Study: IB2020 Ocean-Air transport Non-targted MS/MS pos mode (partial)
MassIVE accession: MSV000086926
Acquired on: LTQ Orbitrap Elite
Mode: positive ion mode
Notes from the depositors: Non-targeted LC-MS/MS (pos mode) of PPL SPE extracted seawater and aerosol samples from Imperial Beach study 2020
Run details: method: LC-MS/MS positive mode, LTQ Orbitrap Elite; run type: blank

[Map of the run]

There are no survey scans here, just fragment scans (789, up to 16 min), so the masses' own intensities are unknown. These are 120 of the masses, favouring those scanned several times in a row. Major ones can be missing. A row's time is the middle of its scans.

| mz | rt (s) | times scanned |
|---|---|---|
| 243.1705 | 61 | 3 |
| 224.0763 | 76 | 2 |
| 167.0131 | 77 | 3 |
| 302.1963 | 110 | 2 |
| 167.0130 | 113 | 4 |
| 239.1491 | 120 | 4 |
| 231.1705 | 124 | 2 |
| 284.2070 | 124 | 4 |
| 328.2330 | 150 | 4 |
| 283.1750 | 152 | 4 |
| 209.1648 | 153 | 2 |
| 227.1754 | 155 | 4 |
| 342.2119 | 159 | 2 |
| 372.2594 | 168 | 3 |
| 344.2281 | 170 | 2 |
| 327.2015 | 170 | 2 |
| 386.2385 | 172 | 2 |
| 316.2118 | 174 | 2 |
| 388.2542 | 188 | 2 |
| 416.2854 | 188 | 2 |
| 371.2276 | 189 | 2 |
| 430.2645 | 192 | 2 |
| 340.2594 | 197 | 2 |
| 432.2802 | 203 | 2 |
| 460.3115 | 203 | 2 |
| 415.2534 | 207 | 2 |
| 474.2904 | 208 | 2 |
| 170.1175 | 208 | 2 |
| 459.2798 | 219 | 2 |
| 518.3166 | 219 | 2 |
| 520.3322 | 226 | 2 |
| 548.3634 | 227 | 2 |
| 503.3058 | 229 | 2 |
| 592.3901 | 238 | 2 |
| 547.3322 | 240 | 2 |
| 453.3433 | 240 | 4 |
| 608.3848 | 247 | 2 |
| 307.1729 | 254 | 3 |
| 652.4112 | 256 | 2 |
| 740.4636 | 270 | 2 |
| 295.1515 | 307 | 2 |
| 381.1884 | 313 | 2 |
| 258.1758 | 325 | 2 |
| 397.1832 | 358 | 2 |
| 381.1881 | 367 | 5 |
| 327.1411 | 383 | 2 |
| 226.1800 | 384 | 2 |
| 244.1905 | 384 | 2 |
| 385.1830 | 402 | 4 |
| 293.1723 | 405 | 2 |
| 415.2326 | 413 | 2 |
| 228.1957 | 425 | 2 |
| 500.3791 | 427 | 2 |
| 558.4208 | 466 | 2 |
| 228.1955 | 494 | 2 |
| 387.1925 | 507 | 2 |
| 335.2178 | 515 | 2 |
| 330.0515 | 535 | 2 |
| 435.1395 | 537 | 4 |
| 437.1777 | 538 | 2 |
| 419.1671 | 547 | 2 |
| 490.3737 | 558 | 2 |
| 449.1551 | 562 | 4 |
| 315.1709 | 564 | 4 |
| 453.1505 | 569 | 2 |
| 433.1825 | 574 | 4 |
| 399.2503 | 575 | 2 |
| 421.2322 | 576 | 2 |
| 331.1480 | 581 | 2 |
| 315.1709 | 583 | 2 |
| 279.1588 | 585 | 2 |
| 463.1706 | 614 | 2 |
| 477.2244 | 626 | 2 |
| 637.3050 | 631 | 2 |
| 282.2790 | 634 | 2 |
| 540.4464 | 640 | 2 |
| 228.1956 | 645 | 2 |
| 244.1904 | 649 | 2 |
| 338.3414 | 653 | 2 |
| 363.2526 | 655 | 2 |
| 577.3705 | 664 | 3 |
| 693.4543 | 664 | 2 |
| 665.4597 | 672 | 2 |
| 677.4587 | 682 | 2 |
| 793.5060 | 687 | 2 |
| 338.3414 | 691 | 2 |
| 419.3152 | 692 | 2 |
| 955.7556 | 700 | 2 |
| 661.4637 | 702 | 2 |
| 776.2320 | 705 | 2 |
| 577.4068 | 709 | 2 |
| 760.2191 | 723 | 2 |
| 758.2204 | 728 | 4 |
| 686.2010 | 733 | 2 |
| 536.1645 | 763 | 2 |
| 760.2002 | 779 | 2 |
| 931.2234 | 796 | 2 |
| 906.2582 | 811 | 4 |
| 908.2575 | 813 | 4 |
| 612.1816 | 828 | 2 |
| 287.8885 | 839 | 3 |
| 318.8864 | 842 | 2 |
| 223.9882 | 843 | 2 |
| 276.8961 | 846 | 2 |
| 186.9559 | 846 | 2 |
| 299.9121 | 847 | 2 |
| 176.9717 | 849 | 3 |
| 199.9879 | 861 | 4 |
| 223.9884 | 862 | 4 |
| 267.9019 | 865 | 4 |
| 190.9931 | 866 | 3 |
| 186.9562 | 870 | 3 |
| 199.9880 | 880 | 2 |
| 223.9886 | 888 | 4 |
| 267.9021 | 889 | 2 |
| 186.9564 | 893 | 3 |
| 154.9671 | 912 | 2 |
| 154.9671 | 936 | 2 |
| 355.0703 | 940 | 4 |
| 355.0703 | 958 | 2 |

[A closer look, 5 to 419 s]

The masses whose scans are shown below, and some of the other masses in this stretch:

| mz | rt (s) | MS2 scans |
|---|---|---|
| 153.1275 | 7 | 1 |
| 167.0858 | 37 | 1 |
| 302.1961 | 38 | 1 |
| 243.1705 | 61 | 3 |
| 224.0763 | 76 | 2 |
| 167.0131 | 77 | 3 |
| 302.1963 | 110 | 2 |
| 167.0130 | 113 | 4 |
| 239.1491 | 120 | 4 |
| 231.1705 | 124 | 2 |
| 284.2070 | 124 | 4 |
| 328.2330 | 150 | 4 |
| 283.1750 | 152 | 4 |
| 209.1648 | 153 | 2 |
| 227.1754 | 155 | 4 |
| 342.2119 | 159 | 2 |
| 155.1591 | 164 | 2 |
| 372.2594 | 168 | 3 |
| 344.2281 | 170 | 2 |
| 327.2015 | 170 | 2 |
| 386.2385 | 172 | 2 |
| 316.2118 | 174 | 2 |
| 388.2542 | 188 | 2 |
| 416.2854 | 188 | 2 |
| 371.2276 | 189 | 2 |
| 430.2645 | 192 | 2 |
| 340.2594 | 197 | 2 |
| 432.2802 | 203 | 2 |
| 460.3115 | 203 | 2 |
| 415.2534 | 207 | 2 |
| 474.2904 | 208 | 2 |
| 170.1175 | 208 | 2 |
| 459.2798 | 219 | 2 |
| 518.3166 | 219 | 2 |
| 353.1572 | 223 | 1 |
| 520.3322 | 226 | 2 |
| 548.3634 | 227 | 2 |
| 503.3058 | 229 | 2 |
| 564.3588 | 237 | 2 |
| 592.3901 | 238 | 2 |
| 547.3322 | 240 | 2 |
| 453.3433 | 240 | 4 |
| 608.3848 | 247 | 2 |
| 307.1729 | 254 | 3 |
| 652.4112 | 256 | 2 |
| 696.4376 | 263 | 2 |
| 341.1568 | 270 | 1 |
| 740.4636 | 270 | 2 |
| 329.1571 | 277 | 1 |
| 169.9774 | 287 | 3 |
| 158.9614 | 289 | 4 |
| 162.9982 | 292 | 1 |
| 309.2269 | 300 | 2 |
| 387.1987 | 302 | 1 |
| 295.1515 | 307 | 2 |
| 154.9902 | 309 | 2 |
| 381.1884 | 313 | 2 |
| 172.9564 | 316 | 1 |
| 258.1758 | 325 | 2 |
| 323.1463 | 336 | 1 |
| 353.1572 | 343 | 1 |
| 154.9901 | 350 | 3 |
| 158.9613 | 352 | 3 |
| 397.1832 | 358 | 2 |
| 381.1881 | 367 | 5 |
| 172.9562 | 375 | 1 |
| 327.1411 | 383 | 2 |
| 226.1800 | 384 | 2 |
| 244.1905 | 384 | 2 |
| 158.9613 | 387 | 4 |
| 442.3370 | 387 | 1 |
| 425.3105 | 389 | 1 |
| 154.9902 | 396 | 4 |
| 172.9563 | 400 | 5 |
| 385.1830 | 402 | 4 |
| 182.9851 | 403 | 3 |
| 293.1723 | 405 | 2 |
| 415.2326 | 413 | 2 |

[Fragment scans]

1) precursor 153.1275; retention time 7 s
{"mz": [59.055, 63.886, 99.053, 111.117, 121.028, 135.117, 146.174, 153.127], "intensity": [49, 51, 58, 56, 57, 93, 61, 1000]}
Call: Ion C10H17O+, likely [M+H]+ of C10H16O; structure open.

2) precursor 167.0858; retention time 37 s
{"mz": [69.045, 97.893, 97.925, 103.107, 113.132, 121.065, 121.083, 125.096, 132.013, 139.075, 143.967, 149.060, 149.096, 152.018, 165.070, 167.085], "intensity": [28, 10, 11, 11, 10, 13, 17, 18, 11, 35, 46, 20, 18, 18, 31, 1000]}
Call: No annotation.

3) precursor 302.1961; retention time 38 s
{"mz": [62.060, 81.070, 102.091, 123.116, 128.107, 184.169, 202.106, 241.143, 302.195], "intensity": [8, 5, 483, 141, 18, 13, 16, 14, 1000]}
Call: Tentatively CC1(C)CC(OC(=O)CCC(=O)O)CC(C)(C)N1CCO or a related isomer (C15H27NO5, [M+H]+).
Chance of each structure for C15H27NO5 [M+H]+:
CC1(C)CC(OC(=O)CCC(=O)O)CC(C)(C)N1CCO (0.38)
CC1(C)CC(O)CC(C)(C)N1CCOC(=O)CCC(=O)O (0.05)
CCON1C(C)(C)CC(OC(=O)CCC(=O)O)CC1(C)C (0.04)
CC(O)N1C(C)(C)CC(OC(=O)CCC(=O)O)CC1(C)C (0.03)
not listed (0.50)
Peaks:
302.195: C15H28NO5+ (precursor)
123.116: C9H15+
102.091: C5H12NO+

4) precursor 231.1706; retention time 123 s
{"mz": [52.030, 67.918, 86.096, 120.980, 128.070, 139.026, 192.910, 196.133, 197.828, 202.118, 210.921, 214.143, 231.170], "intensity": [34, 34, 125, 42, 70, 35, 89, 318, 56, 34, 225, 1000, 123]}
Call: Ion C11H23N2O3+, likely [M+H]+ of C11H22N2O3; structure open.
Chance of each structure for C11H22N2O3 [M+H]+:
NCCCCCNC(=O)CCCCC(=O)O (in silico) (0.15)
NCCCCNC(=O)CCCCCC(=O)O (in silico) (0.05)
not listed (0.80)
Peaks:
231.170: C11H23N2O3+ (precursor)
214.143: C11H20NO3+ (loss of NH3)
196.133: C11H18NO2+ (loss of H2O + NH3)
128.070: C6H10NO2+
86.096: C5H12N+

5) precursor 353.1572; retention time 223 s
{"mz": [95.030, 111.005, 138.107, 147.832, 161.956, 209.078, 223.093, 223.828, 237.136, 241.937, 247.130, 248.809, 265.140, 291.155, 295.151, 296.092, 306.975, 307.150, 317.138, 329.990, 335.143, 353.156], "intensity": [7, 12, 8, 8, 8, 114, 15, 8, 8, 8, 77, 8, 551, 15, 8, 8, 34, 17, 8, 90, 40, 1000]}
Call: Ion C16H26NaO7+, likely [M+Na]+ of C16H26O7; structure open.
Peaks:
353.156: C16H26NaO7+ (precursor)
265.140: C13H22NaO4+ (loss of C3H4O3)
247.130: C13H20NaO3+
209.078: C9H14NaO4+

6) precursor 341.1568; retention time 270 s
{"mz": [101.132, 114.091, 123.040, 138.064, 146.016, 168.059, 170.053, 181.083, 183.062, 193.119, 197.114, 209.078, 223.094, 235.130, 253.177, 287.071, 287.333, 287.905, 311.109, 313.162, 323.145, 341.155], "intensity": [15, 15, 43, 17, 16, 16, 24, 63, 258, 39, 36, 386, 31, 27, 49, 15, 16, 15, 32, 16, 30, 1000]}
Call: Ion C15H26NaO7+, likely [M+Na]+ of C15H26O7; structure open.
Peaks:
341.155: C15H26NaO7+ (precursor)
323.145: C15H24NaO6+ (loss of H2O)
313.162: C14H26NaO6+ (loss of CO)
311.109: C13H20NaO7+ (loss of C2H6)
253.177: C13H26NaO3+ (loss of C2O4)
235.130: C12H20NaO3+
223.094: C10H16NaO4+
209.078: C9H14NaO4+
197.114: C9H18NaO3+
193.119: C10H18NaO2+
183.062: C7H12NaO4+
181.083: C8H14NaO3+
123.040: C5H8NaO2+

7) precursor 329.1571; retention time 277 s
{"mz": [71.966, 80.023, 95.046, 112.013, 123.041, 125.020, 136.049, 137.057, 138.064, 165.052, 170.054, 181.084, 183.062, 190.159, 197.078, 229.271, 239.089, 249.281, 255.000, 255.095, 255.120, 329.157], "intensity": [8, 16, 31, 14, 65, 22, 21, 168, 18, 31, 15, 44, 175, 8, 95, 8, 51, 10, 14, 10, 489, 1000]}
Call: Ion formula probably C14H26NaO7+. A better scan would help confirm this.
Peaks:
329.157: C14H26NaO7+ (precursor)
255.120: C11H20NaO5+ (loss of C3H6O2)
239.089: C10H16NaO5+ (loss of C4H10O2)
197.078: C8H14NaO4+
183.062: C7H12NaO4+
181.084: C8H14NaO3+
165.052: C7H10NaO3+
137.057: C6H10NaO2+
125.020: C4H6NaO3+
123.041: C5H8NaO2+
95.046: C4H8NaO+

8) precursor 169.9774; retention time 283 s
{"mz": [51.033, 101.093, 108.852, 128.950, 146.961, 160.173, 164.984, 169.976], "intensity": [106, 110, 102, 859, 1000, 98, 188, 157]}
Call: Likely inorganic or metal-containing ion. A better scan would help confirm this.

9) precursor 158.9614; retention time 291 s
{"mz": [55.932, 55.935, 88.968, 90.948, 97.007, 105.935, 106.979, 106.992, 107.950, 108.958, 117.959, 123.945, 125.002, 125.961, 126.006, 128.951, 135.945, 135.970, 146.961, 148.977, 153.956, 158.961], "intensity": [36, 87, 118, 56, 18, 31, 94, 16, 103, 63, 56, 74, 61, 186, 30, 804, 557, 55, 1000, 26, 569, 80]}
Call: Likely salt cluster ion.

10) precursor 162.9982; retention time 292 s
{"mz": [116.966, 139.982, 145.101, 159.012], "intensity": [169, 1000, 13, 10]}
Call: Likely inorganic or metal-containing ion.

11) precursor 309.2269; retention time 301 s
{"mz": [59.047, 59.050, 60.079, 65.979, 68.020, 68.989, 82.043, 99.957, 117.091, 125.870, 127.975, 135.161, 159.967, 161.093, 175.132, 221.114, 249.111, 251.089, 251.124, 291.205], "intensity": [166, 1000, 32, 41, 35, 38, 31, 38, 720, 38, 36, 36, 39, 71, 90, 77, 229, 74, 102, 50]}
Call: Ion C15H33O6+, likely [M+H]+ of C15H32O6; structure open. A better scan would help confirm this.
Peaks:
175.132: C9H19O3+
117.091: C6H13O2+
59.050: C3H7O+

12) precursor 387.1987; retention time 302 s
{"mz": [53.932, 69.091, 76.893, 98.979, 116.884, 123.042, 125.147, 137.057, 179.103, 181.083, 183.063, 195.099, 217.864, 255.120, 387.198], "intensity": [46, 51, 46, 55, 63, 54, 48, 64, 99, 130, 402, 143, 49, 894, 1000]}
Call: Ion C17H32NaO8+, likely [M+Na]+ of C17H32O8; structure open.
Peaks:
387.198: C17H32NaO8+ (precursor)
255.120: C11H20NaO5+
195.099: C9H16NaO3+
183.063: C7H12NaO4+
181.083: C8H14NaO3+
179.103: C9H16NaO2+
137.057: C6H10NaO2+
123.042: C5H8NaO2+

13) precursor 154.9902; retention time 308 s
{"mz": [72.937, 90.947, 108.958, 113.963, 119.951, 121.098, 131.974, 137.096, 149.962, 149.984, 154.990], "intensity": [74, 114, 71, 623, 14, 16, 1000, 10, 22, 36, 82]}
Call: Likely inorganic or metal-containing ion.

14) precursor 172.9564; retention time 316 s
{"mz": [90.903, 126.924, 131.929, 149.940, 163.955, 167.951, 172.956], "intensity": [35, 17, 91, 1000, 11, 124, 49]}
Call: Likely inorganic or metal-containing ion.

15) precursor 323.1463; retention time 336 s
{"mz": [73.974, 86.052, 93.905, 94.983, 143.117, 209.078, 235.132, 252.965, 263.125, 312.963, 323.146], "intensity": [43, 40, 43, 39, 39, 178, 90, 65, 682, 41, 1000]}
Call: Ion formula probably C15H24NaO6+.
Peaks:
323.146: C15H24NaO6+ (precursor)
263.125: C13H20NaO4+ (loss of C2H4O2)
235.132: C14H19O3+
209.078: C9H14NaO4+

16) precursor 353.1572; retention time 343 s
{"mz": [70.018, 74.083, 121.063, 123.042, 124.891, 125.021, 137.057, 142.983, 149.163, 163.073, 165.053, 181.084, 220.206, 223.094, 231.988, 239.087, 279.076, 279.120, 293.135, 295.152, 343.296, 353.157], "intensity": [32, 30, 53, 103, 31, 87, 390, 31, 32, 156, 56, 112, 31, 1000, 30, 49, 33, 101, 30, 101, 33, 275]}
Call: Ion C16H26NaO7+, likely [M+Na]+ of C16H26O7; structure open.
Peaks:
353.157: C16H26NaO7+ (precursor)
295.152: C14H24NaO5+ (loss of C2H2O2)
279.120: C13H20NaO5+ (loss of C3H6O2)
223.094: C10H16NaO4+
181.084: C8H14NaO3+
163.073: C8H12NaO2+
137.057: C6H10NaO2+
125.021: C4H6NaO3+
123.042: C5H8NaO2+
121.063: C6H10NaO+

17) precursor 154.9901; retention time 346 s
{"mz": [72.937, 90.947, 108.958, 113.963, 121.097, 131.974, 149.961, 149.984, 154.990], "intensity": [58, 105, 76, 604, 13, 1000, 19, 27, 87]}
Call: Likely inorganic or metal-containing ion.

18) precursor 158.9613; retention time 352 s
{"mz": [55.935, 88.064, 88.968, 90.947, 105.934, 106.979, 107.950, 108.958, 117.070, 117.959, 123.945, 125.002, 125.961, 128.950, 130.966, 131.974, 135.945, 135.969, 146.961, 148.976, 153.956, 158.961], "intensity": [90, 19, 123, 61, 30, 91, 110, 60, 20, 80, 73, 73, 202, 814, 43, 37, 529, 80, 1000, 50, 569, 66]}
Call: Likely salt cluster ion.

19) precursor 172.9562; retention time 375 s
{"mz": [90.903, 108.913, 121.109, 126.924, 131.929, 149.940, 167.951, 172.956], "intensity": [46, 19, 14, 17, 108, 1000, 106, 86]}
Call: Likely inorganic or metal-containing ion.

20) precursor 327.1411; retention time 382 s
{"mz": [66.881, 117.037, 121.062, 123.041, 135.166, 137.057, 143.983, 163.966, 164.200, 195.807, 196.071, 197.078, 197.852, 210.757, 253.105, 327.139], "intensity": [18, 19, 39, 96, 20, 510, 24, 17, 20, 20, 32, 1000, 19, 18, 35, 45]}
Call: Ion C14H24NaO7+, likely [M+Na]+ of C14H24O7; structure open.
Peaks:
327.139: C14H24NaO7+ (precursor)
197.078: C8H14NaO4+
137.057: C6H10NaO2+
123.041: C5H8NaO2+

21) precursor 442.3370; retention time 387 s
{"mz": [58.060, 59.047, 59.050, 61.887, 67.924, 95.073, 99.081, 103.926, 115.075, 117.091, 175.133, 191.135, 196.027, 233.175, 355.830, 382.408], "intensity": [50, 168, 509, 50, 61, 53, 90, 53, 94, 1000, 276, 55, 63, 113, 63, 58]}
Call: [M+NH4]+ of C21H44O8, probably PPG (7), CC(O)COC(C)COC(C)COC(C)COC(C)COC(C)COC(C)CO. Likely class: Organooxygen compounds. A better scan would help confirm this.
Chance of each structure for C21H44O8 [M+NH4]+:
PPG (7), CC(O)COC(C)COC(C)COC(C)COC(C)COC(C)COC(C)CO (0.81)
not listed (0.19)
Peaks:
233.175: C12H25O4+
175.133: C9H19O3+
117.091: C6H13O2+
115.075: C6H11O2+
99.081: C6H11O+
59.050: C3H7O+

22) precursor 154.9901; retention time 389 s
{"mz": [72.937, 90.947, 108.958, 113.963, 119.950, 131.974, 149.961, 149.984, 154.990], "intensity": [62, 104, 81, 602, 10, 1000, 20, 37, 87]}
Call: Likely inorganic or metal-containing ion.

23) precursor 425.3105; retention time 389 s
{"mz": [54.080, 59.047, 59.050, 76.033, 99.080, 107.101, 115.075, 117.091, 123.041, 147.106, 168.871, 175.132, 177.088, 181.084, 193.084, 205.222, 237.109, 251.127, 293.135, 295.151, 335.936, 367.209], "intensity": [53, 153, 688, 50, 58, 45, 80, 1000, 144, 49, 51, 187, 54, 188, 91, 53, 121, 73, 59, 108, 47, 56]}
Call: Elutes with scan 21, and together they fit one molecule, C21H44O8, as [M+NH4]+ there and [M+H]+ here. C21H44O8, seen as [M+H]+; assigned to PPG (7), CC(O)COC(C)COC(C)COC(C)COC(C)COC(C)COC(C)CO. Likely class: Organooxygen compounds. A better scan would help confirm this.
Chance of each structure for C21H44O8 [M+H]+:
PPG (7), CC(O)COC(C)COC(C)COC(C)COC(C)COC(C)COC(C)CO (0.92)
not listed (0.08)
Peaks:
175.132: C9H19O3+
117.091: C6H13O2+
115.075: C6H11O2+
99.080: C6H11O+
59.050: C3H7O+

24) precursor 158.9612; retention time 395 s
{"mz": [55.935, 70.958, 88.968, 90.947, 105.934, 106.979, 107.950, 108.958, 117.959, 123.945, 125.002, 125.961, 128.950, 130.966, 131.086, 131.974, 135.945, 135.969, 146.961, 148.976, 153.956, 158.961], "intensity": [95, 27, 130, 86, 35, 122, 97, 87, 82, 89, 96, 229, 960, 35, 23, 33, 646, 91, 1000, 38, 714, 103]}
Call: Likely inorganic or metal-containing ion.

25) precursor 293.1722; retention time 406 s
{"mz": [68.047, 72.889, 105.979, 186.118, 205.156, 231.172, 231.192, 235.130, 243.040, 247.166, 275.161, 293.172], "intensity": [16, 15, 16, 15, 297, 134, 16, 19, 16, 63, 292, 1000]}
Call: Ion C15H26NaO4+, likely [M+Na]+ of C15H26O4; structure open.
Peaks:
293.172: C15H26NaO4+ (precursor)
275.161: C15H24NaO3+ (loss of H2O)
247.166: C14H24NaO2+ (loss of CH2O2)
235.130: C12H20NaO3+ (loss of C3H6O)
231.172: C14H24NaO+ (loss of CH2O3)
205.156: C12H22NaO+ (loss of C3H4O3)

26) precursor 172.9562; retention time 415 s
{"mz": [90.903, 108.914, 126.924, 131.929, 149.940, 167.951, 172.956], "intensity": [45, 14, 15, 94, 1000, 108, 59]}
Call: Likely inorganic or metal-containing ion.

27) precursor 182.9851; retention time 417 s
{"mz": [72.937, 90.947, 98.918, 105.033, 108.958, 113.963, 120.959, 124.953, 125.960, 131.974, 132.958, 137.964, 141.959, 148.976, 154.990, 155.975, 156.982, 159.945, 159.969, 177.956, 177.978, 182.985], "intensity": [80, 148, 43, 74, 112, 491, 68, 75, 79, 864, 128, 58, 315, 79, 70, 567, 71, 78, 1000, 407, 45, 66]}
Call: Likely inorganic or metal-containing ion.

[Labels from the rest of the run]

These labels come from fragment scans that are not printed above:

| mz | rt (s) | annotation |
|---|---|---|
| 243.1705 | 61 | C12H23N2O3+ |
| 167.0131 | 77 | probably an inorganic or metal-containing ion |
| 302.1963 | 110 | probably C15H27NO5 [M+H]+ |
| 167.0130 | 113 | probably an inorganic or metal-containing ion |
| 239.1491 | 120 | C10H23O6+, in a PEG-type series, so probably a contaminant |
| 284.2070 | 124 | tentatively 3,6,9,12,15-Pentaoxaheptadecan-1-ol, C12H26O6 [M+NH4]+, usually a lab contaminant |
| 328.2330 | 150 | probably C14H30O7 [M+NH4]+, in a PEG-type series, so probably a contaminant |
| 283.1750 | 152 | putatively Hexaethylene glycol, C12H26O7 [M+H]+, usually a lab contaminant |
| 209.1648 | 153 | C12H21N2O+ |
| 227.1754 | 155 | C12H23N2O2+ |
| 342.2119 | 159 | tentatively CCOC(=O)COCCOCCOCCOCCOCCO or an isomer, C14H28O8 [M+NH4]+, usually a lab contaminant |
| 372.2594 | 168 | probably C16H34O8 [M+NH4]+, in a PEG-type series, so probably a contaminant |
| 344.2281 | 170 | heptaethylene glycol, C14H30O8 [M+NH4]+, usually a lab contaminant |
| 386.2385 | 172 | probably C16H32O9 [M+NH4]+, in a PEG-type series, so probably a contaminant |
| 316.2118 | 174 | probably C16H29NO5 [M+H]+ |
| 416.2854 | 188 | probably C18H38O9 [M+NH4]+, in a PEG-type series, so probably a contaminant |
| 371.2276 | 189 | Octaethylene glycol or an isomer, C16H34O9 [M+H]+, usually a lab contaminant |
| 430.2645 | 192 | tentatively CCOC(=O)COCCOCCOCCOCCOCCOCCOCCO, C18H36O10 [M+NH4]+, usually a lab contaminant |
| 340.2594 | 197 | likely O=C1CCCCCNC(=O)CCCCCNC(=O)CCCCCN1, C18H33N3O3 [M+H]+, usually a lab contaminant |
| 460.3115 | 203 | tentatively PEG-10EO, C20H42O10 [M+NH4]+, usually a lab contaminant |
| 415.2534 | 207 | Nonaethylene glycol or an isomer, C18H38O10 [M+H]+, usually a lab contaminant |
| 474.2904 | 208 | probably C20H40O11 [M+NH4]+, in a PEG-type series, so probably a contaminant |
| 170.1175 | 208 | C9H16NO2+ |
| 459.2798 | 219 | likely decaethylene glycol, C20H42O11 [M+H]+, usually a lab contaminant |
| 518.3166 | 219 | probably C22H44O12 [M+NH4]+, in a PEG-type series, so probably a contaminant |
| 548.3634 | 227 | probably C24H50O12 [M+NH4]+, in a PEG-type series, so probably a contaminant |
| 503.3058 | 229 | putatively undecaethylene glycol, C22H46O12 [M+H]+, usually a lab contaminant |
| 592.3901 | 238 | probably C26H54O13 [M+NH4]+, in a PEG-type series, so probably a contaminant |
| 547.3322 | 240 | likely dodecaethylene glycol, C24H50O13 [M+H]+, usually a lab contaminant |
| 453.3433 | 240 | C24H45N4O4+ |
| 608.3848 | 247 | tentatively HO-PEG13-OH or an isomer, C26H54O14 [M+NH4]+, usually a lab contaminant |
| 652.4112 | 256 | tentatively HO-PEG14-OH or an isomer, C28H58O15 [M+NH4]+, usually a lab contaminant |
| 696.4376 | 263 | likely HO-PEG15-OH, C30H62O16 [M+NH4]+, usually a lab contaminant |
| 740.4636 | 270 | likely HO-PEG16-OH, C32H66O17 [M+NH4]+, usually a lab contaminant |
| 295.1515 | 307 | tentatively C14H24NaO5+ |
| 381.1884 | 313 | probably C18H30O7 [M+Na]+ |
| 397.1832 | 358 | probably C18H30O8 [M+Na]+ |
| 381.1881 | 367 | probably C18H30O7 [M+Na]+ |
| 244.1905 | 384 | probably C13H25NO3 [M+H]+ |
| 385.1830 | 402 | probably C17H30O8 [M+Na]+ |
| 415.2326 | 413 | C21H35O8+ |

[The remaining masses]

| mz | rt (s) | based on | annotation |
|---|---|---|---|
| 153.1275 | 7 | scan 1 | probably C10H16O [M+H]+ |
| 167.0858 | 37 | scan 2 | unknown |
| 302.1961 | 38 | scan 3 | tentatively CC1(C)CC(OC(=O)CCC(=O)O)CC(C)(C)N1CCO or an isomer, C15H27NO5 [M+H]+, usually a lab contaminant |
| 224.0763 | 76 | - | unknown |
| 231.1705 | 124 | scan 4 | probably C11H22N2O3 [M+H]+ |
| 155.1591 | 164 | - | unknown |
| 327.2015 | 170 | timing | probably [M+H]+ of the molecule that gives 344.2281 (heptaethylene glycol), usually a lab contaminant |
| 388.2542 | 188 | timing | probably [M+NH4]+ of the molecule that gives 371.2276 (Octaethylene glycol or an isomer), usually a lab contaminant |
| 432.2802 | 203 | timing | probably [M+NH4]+ of the molecule that gives 415.2534 (Nonaethylene glycol or an isomer), usually a lab contaminant |
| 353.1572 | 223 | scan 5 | probably C16H26O7 [M+Na]+ |
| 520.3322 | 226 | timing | probably [M+NH4]+ of the molecule that gives 503.3058 (putatively undecaethylene glycol), usually a lab contaminant |
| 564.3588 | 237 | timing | probably [M+NH4]+ of the molecule that gives 547.3322 (likely dodecaethylene glycol), usually a lab contaminant |
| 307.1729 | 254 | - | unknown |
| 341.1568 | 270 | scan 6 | probably C15H26O7 [M+Na]+ |
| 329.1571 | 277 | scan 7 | tentatively C14H26NaO7+ |
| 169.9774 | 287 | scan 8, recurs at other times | probably an inorganic or metal-containing ion (perhaps background, or a peak's tail) |
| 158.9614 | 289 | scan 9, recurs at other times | probably a salt cluster ion (perhaps background, or a peak's tail) |
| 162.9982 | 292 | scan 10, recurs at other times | probably an inorganic or metal-containing ion (perhaps background, or a peak's tail) |
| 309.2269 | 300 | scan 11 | probably C15H32O6 [M+H]+ |
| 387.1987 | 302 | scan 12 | probably C17H32O8 [M+Na]+ |
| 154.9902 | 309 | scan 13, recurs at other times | probably an inorganic or metal-containing ion (perhaps background, or a peak's tail) |
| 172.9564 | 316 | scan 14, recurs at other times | probably an inorganic or metal-containing ion (perhaps background, or a peak's tail) |
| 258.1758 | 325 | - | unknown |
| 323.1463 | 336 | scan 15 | tentatively C15H24NaO6+ |
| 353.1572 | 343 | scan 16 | probably C16H26O7 [M+Na]+ |
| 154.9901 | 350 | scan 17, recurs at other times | probably an inorganic or metal-containing ion (perhaps background, or a peak's tail) |
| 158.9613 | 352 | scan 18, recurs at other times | probably a salt cluster ion (perhaps background, or a peak's tail) |
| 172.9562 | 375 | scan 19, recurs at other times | probably an inorganic or metal-containing ion (perhaps background, or a peak's tail) |
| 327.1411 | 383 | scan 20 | probably C14H24O7 [M+Na]+ |
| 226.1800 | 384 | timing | probably [M+H-H2O]+ of the molecule that gives 244.1905 (C13H25NO3) |
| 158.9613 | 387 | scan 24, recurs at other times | probably an inorganic or metal-containing ion (perhaps background, or a peak's tail) |
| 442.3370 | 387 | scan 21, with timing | probably [M+NH4]+ of the molecule that gives 425.3105 (likely PPG (7)), usually a lab contaminant |
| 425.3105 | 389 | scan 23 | likely PPG (7), C21H44O8 [M+H]+, usually a lab contaminant |
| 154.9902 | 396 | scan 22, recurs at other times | probably an inorganic or metal-containing ion (perhaps background, or a peak's tail) |
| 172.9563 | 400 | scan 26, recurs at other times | probably an inorganic or metal-containing ion (perhaps background, or a peak's tail) |
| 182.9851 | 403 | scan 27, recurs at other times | probably an inorganic or metal-containing ion (perhaps background, or a peak's tail) |
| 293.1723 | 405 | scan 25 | probably C15H26O4 [M+Na]+ |

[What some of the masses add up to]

- At 170 s, 2 masses probably come from one molecule, heptaethylene glycol (C14H30O8), usually a lab contaminant: 344.2281 [M+NH4]+ and 327.2015 [M+H]+.
- At 189 s, 2 masses probably come from one molecule, Octaethylene glycol or an isomer (C16H34O9), usually a lab contaminant: 371.2276 [M+H]+ and 388.2542 [M+NH4]+.
- At 207 s, 2 masses probably come from one molecule, Nonaethylene glycol or an isomer (C18H38O10), usually a lab contaminant: 415.2534 [M+H]+ and 432.2802 [M+NH4]+.
- At 229 s, 2 masses probably come from one molecule, putatively undecaethylene glycol (C22H46O12), usually a lab contaminant: 503.3058 [M+H]+ and 520.3322 [M+NH4]+.
- At 240 s, 2 masses probably come from one molecule, likely dodecaethylene glycol (C24H50O13), usually a lab contaminant: 547.3322 [M+H]+ and 564.3588 [M+NH4]+.
- At 384 s, 2 masses probably come from one molecule, C13H25NO3: 244.1905 [M+H]+ and 226.1800 [M+H-H2O]+.
- At 389 s, 2 masses probably come from one molecule, likely PPG (7) (C21H44O8), usually a lab contaminant: 425.3105 [M+H]+ and 442.3370 [M+NH4]+.